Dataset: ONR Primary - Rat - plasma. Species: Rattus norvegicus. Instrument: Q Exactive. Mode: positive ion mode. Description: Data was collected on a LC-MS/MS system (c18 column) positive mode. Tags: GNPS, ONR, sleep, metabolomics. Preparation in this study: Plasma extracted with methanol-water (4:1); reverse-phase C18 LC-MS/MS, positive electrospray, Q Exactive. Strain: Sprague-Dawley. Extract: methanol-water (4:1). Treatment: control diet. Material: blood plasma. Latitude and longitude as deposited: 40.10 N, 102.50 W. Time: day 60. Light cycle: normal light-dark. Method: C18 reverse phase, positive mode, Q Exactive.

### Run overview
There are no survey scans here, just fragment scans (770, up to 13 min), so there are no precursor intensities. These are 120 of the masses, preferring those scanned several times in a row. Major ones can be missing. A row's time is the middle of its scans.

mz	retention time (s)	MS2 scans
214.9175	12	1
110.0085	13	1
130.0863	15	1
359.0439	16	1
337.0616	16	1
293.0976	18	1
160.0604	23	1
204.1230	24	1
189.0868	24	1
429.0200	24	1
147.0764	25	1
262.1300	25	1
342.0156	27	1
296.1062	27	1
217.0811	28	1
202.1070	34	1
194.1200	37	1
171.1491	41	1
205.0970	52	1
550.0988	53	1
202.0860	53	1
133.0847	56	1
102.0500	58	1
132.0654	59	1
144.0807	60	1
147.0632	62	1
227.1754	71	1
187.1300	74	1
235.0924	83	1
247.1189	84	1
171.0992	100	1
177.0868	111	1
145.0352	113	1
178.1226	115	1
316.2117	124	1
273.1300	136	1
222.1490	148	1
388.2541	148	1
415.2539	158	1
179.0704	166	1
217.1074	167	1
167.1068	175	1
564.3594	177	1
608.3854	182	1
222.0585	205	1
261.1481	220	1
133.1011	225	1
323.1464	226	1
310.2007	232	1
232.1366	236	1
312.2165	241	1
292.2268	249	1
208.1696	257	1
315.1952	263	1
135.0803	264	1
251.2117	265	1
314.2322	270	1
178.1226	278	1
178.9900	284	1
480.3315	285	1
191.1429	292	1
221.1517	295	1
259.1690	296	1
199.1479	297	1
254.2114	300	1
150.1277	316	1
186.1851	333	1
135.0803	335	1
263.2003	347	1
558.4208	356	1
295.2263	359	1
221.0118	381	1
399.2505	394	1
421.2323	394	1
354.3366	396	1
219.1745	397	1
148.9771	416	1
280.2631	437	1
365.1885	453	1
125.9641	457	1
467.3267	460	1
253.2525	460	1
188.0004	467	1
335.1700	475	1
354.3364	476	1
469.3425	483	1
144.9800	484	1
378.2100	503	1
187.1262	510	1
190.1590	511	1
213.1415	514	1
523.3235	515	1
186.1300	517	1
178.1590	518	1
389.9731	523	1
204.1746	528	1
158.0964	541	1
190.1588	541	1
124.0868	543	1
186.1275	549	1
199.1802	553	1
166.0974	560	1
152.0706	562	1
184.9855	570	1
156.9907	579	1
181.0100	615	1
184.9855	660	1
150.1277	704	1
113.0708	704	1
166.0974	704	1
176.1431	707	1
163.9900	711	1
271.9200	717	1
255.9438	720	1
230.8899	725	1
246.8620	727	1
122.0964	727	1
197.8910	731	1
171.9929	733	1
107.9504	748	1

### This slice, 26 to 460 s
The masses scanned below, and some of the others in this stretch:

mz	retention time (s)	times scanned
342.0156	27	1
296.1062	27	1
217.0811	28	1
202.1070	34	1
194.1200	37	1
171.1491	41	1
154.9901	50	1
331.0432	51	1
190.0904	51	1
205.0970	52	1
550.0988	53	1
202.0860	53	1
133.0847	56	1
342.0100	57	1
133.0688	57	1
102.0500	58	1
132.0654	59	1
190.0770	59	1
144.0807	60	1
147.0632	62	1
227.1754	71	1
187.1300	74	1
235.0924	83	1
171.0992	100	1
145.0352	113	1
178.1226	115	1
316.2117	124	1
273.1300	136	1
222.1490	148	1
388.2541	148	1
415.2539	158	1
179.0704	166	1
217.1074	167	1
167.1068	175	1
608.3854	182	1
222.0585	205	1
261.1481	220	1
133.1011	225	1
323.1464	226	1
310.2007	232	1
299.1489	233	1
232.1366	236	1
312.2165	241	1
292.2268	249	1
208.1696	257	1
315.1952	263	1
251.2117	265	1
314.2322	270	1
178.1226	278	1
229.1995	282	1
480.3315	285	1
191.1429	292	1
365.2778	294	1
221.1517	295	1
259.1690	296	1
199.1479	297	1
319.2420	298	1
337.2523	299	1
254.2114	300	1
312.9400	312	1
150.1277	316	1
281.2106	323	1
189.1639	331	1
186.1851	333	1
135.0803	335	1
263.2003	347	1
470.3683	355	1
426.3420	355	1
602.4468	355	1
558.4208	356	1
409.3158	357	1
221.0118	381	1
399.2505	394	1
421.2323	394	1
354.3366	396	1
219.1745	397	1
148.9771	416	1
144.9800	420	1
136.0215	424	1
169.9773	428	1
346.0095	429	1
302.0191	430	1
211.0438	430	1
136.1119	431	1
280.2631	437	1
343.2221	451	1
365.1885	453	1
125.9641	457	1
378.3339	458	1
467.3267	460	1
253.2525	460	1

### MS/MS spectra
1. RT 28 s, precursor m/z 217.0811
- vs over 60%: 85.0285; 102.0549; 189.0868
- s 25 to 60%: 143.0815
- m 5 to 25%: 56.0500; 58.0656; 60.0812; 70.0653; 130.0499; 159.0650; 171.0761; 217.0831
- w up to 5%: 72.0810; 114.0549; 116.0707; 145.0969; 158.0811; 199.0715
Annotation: Likely formula C8H12N2O5 ([M+H]+, ion C8H13N2O5+). Estimated probability 0.71. Class: Carboxylic acids and derivatives.
Possible structures (probability): 2-[4-(carboxymethyl)-3-oxopiperazin-1-yl]acetic acid, O=C(O)CN1CCN(CC(=O)O)C(=O)C1 as [M+H]+ 23% | Ethylenediaminetriacetic acid, O=C(O)CNCCN(CC(=O)O)CC(=O)O as [M+H-H2O]+ 13% | none of these 64%
Peaks: 56.0500: C3H6N+ | 58.0656: C3H8N+ | 60.0812: C3H10N+ | 70.0653: C4H8N+ | 85.0285: C4H5O2+ | 102.0549: C4H8NO2+ | 130.0499: C5H8NO3+ (C3H5NO2 lost) | 143.0815: C6H11N2O2+ (C2H2O3 lost) | 159.0650: C7H11O4+ (CH2N2O lost) | 171.0761: C7H11N2O3+ (CH2O2 lost) | 189.0868: C7H13N2O4+ (CO lost) | 217.0831: precursor

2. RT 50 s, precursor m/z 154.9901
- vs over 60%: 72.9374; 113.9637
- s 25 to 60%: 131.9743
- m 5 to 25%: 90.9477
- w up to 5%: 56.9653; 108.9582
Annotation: Reads as inorganic or metal-containing ion. Estimated probability 0.80.

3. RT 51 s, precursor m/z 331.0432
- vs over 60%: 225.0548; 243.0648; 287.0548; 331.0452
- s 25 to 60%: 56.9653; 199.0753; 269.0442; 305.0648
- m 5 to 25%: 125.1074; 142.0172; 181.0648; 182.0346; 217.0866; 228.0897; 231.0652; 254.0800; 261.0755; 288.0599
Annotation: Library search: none. Formula: undetermined. Mass differences fit CO2 to 287.0548. By mass alone: 125.1074 C7H13N2+.

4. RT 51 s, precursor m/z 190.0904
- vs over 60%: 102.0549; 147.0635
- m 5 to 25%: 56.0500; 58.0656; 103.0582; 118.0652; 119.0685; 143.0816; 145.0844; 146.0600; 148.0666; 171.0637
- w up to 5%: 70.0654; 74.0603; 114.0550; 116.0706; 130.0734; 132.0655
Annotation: Tentative composition C8H16NO2S+. This spectrum alone may not be enough to confirm it.

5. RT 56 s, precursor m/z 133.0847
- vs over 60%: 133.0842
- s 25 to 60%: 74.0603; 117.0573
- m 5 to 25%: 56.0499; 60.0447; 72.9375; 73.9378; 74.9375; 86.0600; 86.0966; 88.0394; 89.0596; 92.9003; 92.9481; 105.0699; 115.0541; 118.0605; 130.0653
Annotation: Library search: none. Formula: undetermined. By mass alone: 89.0596 C4H9O2+, 88.0394 C3H6NO2+, 86.0600 C4H8NO+, 74.0603 C3H8NO+, 60.0447 C2H6NO+, 56.0499 C3H6N+.

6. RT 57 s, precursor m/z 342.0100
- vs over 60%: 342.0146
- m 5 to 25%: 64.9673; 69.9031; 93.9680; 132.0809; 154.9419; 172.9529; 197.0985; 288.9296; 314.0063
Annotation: Reads as inorganic or metal-containing ion. Estimated probability 0.65.

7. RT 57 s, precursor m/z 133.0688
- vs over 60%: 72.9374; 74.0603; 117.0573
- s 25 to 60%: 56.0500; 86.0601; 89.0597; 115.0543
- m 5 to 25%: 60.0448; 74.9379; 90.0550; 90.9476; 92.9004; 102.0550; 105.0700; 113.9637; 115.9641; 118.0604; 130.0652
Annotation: Composition C5H10NO3+; not identified further. What was isolated is the M+1 isotope of that ion.

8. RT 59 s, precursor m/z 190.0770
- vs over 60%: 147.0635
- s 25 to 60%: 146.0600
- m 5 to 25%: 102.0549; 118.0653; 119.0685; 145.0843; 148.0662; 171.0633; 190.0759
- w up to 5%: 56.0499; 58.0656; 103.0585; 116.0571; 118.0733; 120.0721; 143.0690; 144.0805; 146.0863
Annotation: Reads as siloxane background ion. Estimated probability 0.95.

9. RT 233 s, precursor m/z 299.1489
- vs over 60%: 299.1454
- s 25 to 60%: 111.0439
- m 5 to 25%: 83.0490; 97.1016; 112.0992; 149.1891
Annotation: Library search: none. Formula candidates: C15H23O6+ 0.67. If right, neutral C15H22O6, [M+H]+. Assuming C15H23O6+: fragments: 111.0439 C6H7O2+, 97.1016 C7H13+, 83.0490 C5H7O+.

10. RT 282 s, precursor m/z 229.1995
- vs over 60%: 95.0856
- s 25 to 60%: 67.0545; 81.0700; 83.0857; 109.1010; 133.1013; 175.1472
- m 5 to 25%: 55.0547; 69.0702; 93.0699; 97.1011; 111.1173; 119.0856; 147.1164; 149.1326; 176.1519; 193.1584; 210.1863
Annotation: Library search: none. Formula: undetermined. By mass alone: 111.1173 C8H15+, 97.1011 C7H13+, 83.0857 C6H11+, 69.0702 C5H9+, 55.0547 C4H7+.

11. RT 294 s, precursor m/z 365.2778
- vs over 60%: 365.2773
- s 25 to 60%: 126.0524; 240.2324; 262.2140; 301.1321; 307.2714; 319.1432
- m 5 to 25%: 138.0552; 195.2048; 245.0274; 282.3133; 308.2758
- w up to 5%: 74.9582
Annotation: [M+Na]+ of C19H38N2O3; probably Lauramidopropyl betaine, CCCCCCCCCCCC(=O)NCCC[N+](C)(C)CC(=O)[O-] or a near isomer. Estimated probability 0.89. Class: Carboxylic acids and derivatives.
Peaks: 126.0524: C4H9NNaO2+ | 138.0552: C7H8NO2+ | 240.2324: C15H30NO+ | 262.2140: C15H29NNaO+ | 307.2714: C17H36N2NaO+ (C2H2O2 lost) | 365.2773: precursor

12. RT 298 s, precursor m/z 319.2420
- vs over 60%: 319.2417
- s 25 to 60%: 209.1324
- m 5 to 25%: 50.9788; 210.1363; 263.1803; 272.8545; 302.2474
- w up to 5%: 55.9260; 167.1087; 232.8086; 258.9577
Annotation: Tentative composition C24H31+. This scan alone may not settle the call. Estimated probability 0.75.
Peaks: 209.1324: C16H17+ | 263.1803: C20H23+ (C4H8 lost) | 319.2417: precursor

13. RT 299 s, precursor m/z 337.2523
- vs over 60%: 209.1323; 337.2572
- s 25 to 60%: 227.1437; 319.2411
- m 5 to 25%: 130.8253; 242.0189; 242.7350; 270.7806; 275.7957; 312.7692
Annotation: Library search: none. Formula candidates: C24H33O+ 0.97. Assuming C24H33O+: assigned ions: 319.2411 C24H31+, 227.1437 C16H19O+, 209.1323 C16H17+. Mass differences fit H2O to 319.2411.

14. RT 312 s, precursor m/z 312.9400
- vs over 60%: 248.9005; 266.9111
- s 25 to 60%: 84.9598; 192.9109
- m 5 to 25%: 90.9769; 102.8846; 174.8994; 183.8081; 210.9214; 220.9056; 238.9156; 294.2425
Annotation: Reads as inorganic or metal-containing ion. Estimated probability 0.80.

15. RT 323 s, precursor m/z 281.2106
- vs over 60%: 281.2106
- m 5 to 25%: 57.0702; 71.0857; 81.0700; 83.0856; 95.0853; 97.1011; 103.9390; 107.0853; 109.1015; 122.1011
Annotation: Composition C17H29O3+; not identified further. This scan alone may not settle the call. Estimated probability 0.93.
Peaks: 57.0702: C4H9+ | 71.0857: C5H11+ | 81.0700: C6H9+ | 83.0856: C6H11+ | 95.0853: C7H11+ | 97.1011: C7H13+ | 107.0853: C8H11+ | 109.1015: C8H13+ | 281.2106: precursor

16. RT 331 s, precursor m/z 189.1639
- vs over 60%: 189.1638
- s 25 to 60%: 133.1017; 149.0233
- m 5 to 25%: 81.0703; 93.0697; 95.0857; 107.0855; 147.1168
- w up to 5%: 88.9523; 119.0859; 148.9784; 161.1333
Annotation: Composition C14H21+; not identified further. Estimated probability 1.00.
Peaks: 81.0703: C6H9+ | 93.0697: C7H9+ (C7H12 lost) | 95.0857: C7H11+ (C7H10 lost) | 107.0855: C8H11+ (C6H10 lost) | 119.0859: C9H11+ (C5H10 lost) | 133.1017: C10H13+ (C4H8 lost) | 147.1168: C11H15+ (C3H6 lost) | 161.1333: C12H17+ (C2H4 lost) | 189.1638: precursor

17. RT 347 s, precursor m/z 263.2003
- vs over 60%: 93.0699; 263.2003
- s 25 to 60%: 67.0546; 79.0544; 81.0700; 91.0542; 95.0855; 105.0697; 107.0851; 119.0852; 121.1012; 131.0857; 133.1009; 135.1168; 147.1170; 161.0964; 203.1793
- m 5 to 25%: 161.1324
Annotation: A weak lead: FA 17:3;O, C17H28O3, [M+H-H2O]+. Estimated probability 0.68.
Peaks: 67.0546: C5H7+ | 79.0544: C6H7+ | 81.0700: C6H9+ | 91.0542: C7H7+ | 93.0699: C7H9+ | 95.0855: C7H11+ | 105.0697: C8H9+ | 107.0851: C8H11+ | 119.0852: C9H11+ | 121.1012: C9H13+ | 131.0857: C10H11+ | 133.1009: C10H13+ | 135.1168: C10H15+ | 147.1170: C11H15+ | 161.0964: C11H13O+ | 161.1324: C12H17+ | 203.1793: C15H23+ (C2H4O2 lost) | 263.2003: precursor

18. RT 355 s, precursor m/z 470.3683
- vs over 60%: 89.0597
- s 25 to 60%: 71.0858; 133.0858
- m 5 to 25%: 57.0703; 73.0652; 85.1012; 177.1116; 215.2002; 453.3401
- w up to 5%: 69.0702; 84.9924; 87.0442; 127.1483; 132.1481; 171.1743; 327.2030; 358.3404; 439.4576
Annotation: Tentatively CCCCCCCCCOCCOCCOCCOCCOCCOCCOCCO or a related isomer (C23H48O8, [M+NH4]+). Estimated probability 0.52. Class: Organooxygen compounds.
Possible structures for C23H48O8 [M+NH4]+ (probability): CCCCCCCCCOCCOCCOCCOCCOCCOCCOCCO 41% | CCC(C)CCCCCOCCOCCOCCOCCOCCOCCOCCO (in silico) 3% | CC(C)CCCCCCOCCOCCOCCOCCOCCOCCOCCO (in silico) 3% | none of these 53%
Peaks: 57.0703: C4H9+ | 71.0858: C5H11+ | 73.0652: C4H9O+ | 85.1012: C6H13+ | 89.0597: C4H9O2+ | 133.0858: C6H13O3+ | 177.1116: C8H17O4+ | 215.2002: C13H27O2+

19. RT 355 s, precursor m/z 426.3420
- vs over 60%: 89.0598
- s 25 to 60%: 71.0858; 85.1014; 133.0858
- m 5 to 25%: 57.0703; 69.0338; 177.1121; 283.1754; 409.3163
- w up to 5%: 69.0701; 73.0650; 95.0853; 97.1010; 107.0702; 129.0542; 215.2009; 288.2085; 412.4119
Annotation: Tentatively CCCCCCCCCOCCOCCOCCOCCOCCOCCO or a related isomer (C21H44O7, [M+NH4]+). Estimated probability 0.51. Class: Organooxygen compounds.
Possible structures for C21H44O7 [M+NH4]+ (probability): CCCCCCCCCOCCOCCOCCOCCOCCOCCO 37% | CC(C)CCCCCCOCCOCCOCCOCCOCCOCCO (in silico) 4% | none of these 59%
Peaks: 57.0703: C4H9+ | 69.0338: C4H5O+ | 71.0858: C5H11+ | 85.1014: C6H13+ | 89.0598: C4H9O2+ | 133.0858: C6H13O3+ | 177.1121: C8H17O4+ | 215.2009: C13H27O2+ | 283.1754: C12H27O7+ | 409.3163: C21H45O7+ (NH3 lost)

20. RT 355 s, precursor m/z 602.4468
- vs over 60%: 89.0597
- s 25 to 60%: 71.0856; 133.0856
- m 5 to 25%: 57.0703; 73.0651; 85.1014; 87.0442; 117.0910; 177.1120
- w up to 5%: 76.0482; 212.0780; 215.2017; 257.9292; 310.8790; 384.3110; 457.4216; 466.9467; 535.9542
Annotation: Tentatively CCCCCCCCCOCCOCCOCCOCCOCCOCCOCCOCCOCCOCCO (C29H60O11, [M+NH4]+). Estimated probability 0.59.
Possible structures for C29H60O11 [M+NH4]+ (probability): CCCCCCCCCOCCOCCOCCOCCOCCOCCOCCOCCOCCOCCO 59% | none of these 41%
Peaks: 57.0703: C4H9+ | 71.0856: C5H11+ | 73.0651: C4H9O+ | 85.1014: C6H13+ | 87.0442: C4H7O2+ | 89.0597: C4H9O2+ | 117.0910: C6H13O2+ | 133.0856: C6H13O3+ | 177.1120: C8H17O4+

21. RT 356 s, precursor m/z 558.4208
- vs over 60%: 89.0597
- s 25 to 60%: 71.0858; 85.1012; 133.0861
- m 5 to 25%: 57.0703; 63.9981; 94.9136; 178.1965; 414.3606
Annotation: Tentatively CCCCCCCCCOCCOCCOCCOCCOCCOCCOCCOCCOCCO (C27H56O10, [M+NH4]+). Estimated probability 0.53. Class: Organooxygen compounds.
Possible structures for C27H56O10 [M+NH4]+ (probability): CCCCCCCCCOCCOCCOCCOCCOCCOCCOCCOCCOCCO 53% | none of these 47%
Peaks: 57.0703: C4H9+ | 71.0858: C5H11+ | 85.1012: C6H13+ | 89.0597: C4H9O2+ | 133.0861: C6H13O3+

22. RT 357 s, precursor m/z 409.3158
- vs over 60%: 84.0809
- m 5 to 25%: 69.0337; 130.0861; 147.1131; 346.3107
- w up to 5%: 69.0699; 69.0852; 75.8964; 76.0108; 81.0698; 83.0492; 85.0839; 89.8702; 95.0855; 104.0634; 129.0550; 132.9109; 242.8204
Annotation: Comes out with scan 19, and together they fit one molecule, C21H44O7, as [M+NH4]+ there and [M+H]+ here. From this scan alone: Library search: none. Formula candidates: C22H41N4O3+ 0.08. By mass alone: 147.1131 C6H15N2O2+, 130.0861 C6H12NO2+, 84.0809 C5H10N+, 69.0337 C4H5O+.

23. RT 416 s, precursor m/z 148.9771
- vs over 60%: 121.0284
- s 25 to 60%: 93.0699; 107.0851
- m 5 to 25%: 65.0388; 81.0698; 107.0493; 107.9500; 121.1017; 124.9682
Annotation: Reads as inorganic or metal-containing ion. This scan alone may not settle the call. Estimated probability 0.77.

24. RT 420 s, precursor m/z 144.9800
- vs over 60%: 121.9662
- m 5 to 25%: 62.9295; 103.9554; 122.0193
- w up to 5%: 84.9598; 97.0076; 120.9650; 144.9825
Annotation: Reads as inorganic or metal-containing ion. Estimated probability 0.80.

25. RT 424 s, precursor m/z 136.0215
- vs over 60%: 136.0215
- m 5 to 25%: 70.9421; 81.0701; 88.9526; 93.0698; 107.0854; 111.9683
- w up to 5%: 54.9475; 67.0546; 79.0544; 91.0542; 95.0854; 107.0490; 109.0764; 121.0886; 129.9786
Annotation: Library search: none. Formula: undetermined.

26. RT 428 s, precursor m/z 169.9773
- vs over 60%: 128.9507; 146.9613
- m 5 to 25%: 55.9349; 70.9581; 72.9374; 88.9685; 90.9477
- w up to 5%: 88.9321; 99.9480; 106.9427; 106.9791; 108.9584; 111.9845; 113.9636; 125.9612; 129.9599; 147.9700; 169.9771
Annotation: Reads as inorganic or metal-containing ion. Estimated probability 0.80.

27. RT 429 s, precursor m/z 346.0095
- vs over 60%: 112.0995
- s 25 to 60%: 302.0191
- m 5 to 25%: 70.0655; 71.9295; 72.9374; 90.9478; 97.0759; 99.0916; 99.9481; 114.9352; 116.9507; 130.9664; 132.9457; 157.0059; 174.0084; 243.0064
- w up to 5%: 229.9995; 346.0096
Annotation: Reads as iron adduct ion (FeC10H14N2O8+). Estimated probability 0.67.

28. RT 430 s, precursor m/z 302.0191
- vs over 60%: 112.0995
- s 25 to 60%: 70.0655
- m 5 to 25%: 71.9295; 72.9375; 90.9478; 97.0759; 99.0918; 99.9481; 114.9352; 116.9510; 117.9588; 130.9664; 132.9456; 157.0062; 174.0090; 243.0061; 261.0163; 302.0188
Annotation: Reads as inorganic or metal-containing ion. This scan alone may not settle the call. Estimated probability 0.78.

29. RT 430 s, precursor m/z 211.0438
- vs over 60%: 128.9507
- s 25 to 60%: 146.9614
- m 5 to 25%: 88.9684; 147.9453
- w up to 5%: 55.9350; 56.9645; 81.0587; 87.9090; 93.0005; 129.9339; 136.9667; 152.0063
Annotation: Reads as inorganic or metal-containing ion. Estimated probability 0.80.

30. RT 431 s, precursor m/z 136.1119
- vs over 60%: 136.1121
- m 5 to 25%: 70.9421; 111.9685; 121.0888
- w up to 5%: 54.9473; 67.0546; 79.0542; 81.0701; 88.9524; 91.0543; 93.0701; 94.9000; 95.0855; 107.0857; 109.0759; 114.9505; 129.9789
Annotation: Composition C9H14N+; not identified further.

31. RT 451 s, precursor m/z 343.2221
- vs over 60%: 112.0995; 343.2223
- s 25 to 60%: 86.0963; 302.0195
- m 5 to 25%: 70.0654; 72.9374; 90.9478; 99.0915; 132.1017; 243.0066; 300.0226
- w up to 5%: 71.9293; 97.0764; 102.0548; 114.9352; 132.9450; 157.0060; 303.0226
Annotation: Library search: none. Formula: undetermined. By mass alone: 132.1017 C6H14NO2+, 99.0915 C5H11N2+, 86.0963 C5H12N+, 70.0654 C4H8N+.

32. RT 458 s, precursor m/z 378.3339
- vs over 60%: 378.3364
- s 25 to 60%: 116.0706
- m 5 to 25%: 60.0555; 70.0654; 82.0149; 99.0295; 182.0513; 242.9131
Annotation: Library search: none. Formula: undetermined. By mass alone: 116.0706 C5H10NO2+, 70.0654 C4H8N+.

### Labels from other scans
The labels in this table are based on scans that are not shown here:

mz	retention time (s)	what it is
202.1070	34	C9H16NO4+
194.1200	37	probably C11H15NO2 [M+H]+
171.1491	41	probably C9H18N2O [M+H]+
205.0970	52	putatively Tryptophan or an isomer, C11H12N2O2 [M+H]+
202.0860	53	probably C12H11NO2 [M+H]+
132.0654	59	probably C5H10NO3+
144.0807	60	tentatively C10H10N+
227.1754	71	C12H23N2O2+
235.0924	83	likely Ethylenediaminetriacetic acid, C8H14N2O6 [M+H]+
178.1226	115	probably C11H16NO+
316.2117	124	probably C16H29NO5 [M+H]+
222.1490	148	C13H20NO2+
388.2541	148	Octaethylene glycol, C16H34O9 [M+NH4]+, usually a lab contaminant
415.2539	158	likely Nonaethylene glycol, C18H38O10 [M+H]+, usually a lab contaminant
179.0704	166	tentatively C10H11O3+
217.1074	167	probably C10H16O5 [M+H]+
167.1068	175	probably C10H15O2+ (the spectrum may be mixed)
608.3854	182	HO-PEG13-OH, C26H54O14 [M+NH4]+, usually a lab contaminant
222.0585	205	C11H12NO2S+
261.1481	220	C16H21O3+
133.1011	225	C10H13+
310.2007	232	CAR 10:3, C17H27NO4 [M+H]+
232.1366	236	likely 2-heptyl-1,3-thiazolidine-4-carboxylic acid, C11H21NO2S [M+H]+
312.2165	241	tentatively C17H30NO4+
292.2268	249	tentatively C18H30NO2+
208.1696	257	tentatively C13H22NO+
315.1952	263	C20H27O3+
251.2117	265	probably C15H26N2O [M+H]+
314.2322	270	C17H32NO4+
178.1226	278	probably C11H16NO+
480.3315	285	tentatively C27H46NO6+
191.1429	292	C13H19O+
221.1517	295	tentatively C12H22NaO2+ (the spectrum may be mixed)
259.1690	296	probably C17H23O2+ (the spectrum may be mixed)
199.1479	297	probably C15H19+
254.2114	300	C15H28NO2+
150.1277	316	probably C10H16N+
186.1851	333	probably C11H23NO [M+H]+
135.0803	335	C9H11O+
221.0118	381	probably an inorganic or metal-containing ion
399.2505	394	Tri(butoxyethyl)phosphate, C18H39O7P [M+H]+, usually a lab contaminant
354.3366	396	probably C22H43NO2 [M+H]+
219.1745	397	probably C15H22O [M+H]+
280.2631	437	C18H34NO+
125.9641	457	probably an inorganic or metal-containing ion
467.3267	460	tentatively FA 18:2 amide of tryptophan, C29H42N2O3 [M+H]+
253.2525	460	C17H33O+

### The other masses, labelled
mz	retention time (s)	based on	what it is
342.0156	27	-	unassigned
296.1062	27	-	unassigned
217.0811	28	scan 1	probably C8H12N2O5 [M+H]+
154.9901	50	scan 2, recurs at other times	probably an inorganic or metal-containing ion (perhaps background, or a peak's tail)
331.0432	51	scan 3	unassigned
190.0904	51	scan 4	tentatively C8H16NO2S+
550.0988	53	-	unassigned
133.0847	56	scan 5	unassigned
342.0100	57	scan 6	probably an inorganic or metal-containing ion
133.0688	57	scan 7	perhaps an isotope peak of C5H10NO3+
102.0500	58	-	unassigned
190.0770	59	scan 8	probably a siloxane background ion
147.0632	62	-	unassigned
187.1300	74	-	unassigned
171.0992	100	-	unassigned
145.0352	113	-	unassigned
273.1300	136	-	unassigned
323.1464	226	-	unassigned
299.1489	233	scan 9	unassigned
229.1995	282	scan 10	unassigned
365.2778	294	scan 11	likely Lauramidopropyl betaine or an isomer, C19H38N2O3 [M+Na]+, usually a lab contaminant
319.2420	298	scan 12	tentatively C24H31+
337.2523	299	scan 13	unassigned
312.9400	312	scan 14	probably an inorganic or metal-containing ion
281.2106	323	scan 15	probably C17H29O3+
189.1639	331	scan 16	C14H21+
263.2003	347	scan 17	tentatively FA 17:3;O, C17H28O3 [M+H-H2O]+
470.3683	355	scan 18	tentatively CCCCCCCCCOCCOCCOCCOCCOCCOCCOCCO or an isomer, C23H48O8 [M+NH4]+, usually a lab contaminant
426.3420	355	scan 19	tentatively CCCCCCCCCOCCOCCOCCOCCOCCOCCO or an isomer, C21H44O7 [M+NH4]+, usually a lab contaminant
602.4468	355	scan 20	tentatively CCCCCCCCCOCCOCCOCCOCCOCCOCCOCCOCCOCCOCCO, C29H60O11 [M+NH4]+, usually a lab contaminant
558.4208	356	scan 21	tentatively CCCCCCCCCOCCOCCOCCOCCOCCOCCOCCOCCOCCO, C27H56O10 [M+NH4]+, usually a lab contaminant
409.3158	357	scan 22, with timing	probably [M+H]+ of the molecule that gives 426.3420 (tentatively CCCCCCCCCOCCOCCOCCOCCOCCOCCO or an isomer), usually a lab contaminant
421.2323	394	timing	probably [M+Na]+ of the molecule that gives 399.2505 (Tri(butoxyethyl)phosphate), usually a lab contaminant
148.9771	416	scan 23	probably an inorganic or metal-containing ion
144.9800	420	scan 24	probably an inorganic or metal-containing ion
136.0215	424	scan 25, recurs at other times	unassigned (perhaps background, or a peak's tail)
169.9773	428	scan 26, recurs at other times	probably an inorganic or metal-containing ion (perhaps background, or a peak's tail)
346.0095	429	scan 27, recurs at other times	probably an iron adduct ion (perhaps background, or a peak's tail)
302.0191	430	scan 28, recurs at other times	probably an inorganic or metal-containing ion (perhaps background, or a peak's tail)
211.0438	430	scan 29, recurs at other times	probably an inorganic or metal-containing ion (perhaps background, or a peak's tail)
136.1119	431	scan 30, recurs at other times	probably C9H14N+ (perhaps background, or a peak's tail)
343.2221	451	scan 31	unassigned
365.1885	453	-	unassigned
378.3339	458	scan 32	unassigned

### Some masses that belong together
- At 355 s, 2 masses probably come from one molecule, tentatively CCCCCCCCCOCCOCCOCCOCCOCCOCCO or an isomer (C21H44O7), usually a lab contaminant: 426.3420 [M+NH4]+ and 409.3158 [M+H]+.
- At 394 s, 2 masses probably come from one molecule, Tri(butoxyethyl)phosphate (C18H39O7P), usually a lab contaminant: 399.2505 [M+H]+ and 421.2323 [M+Na]+.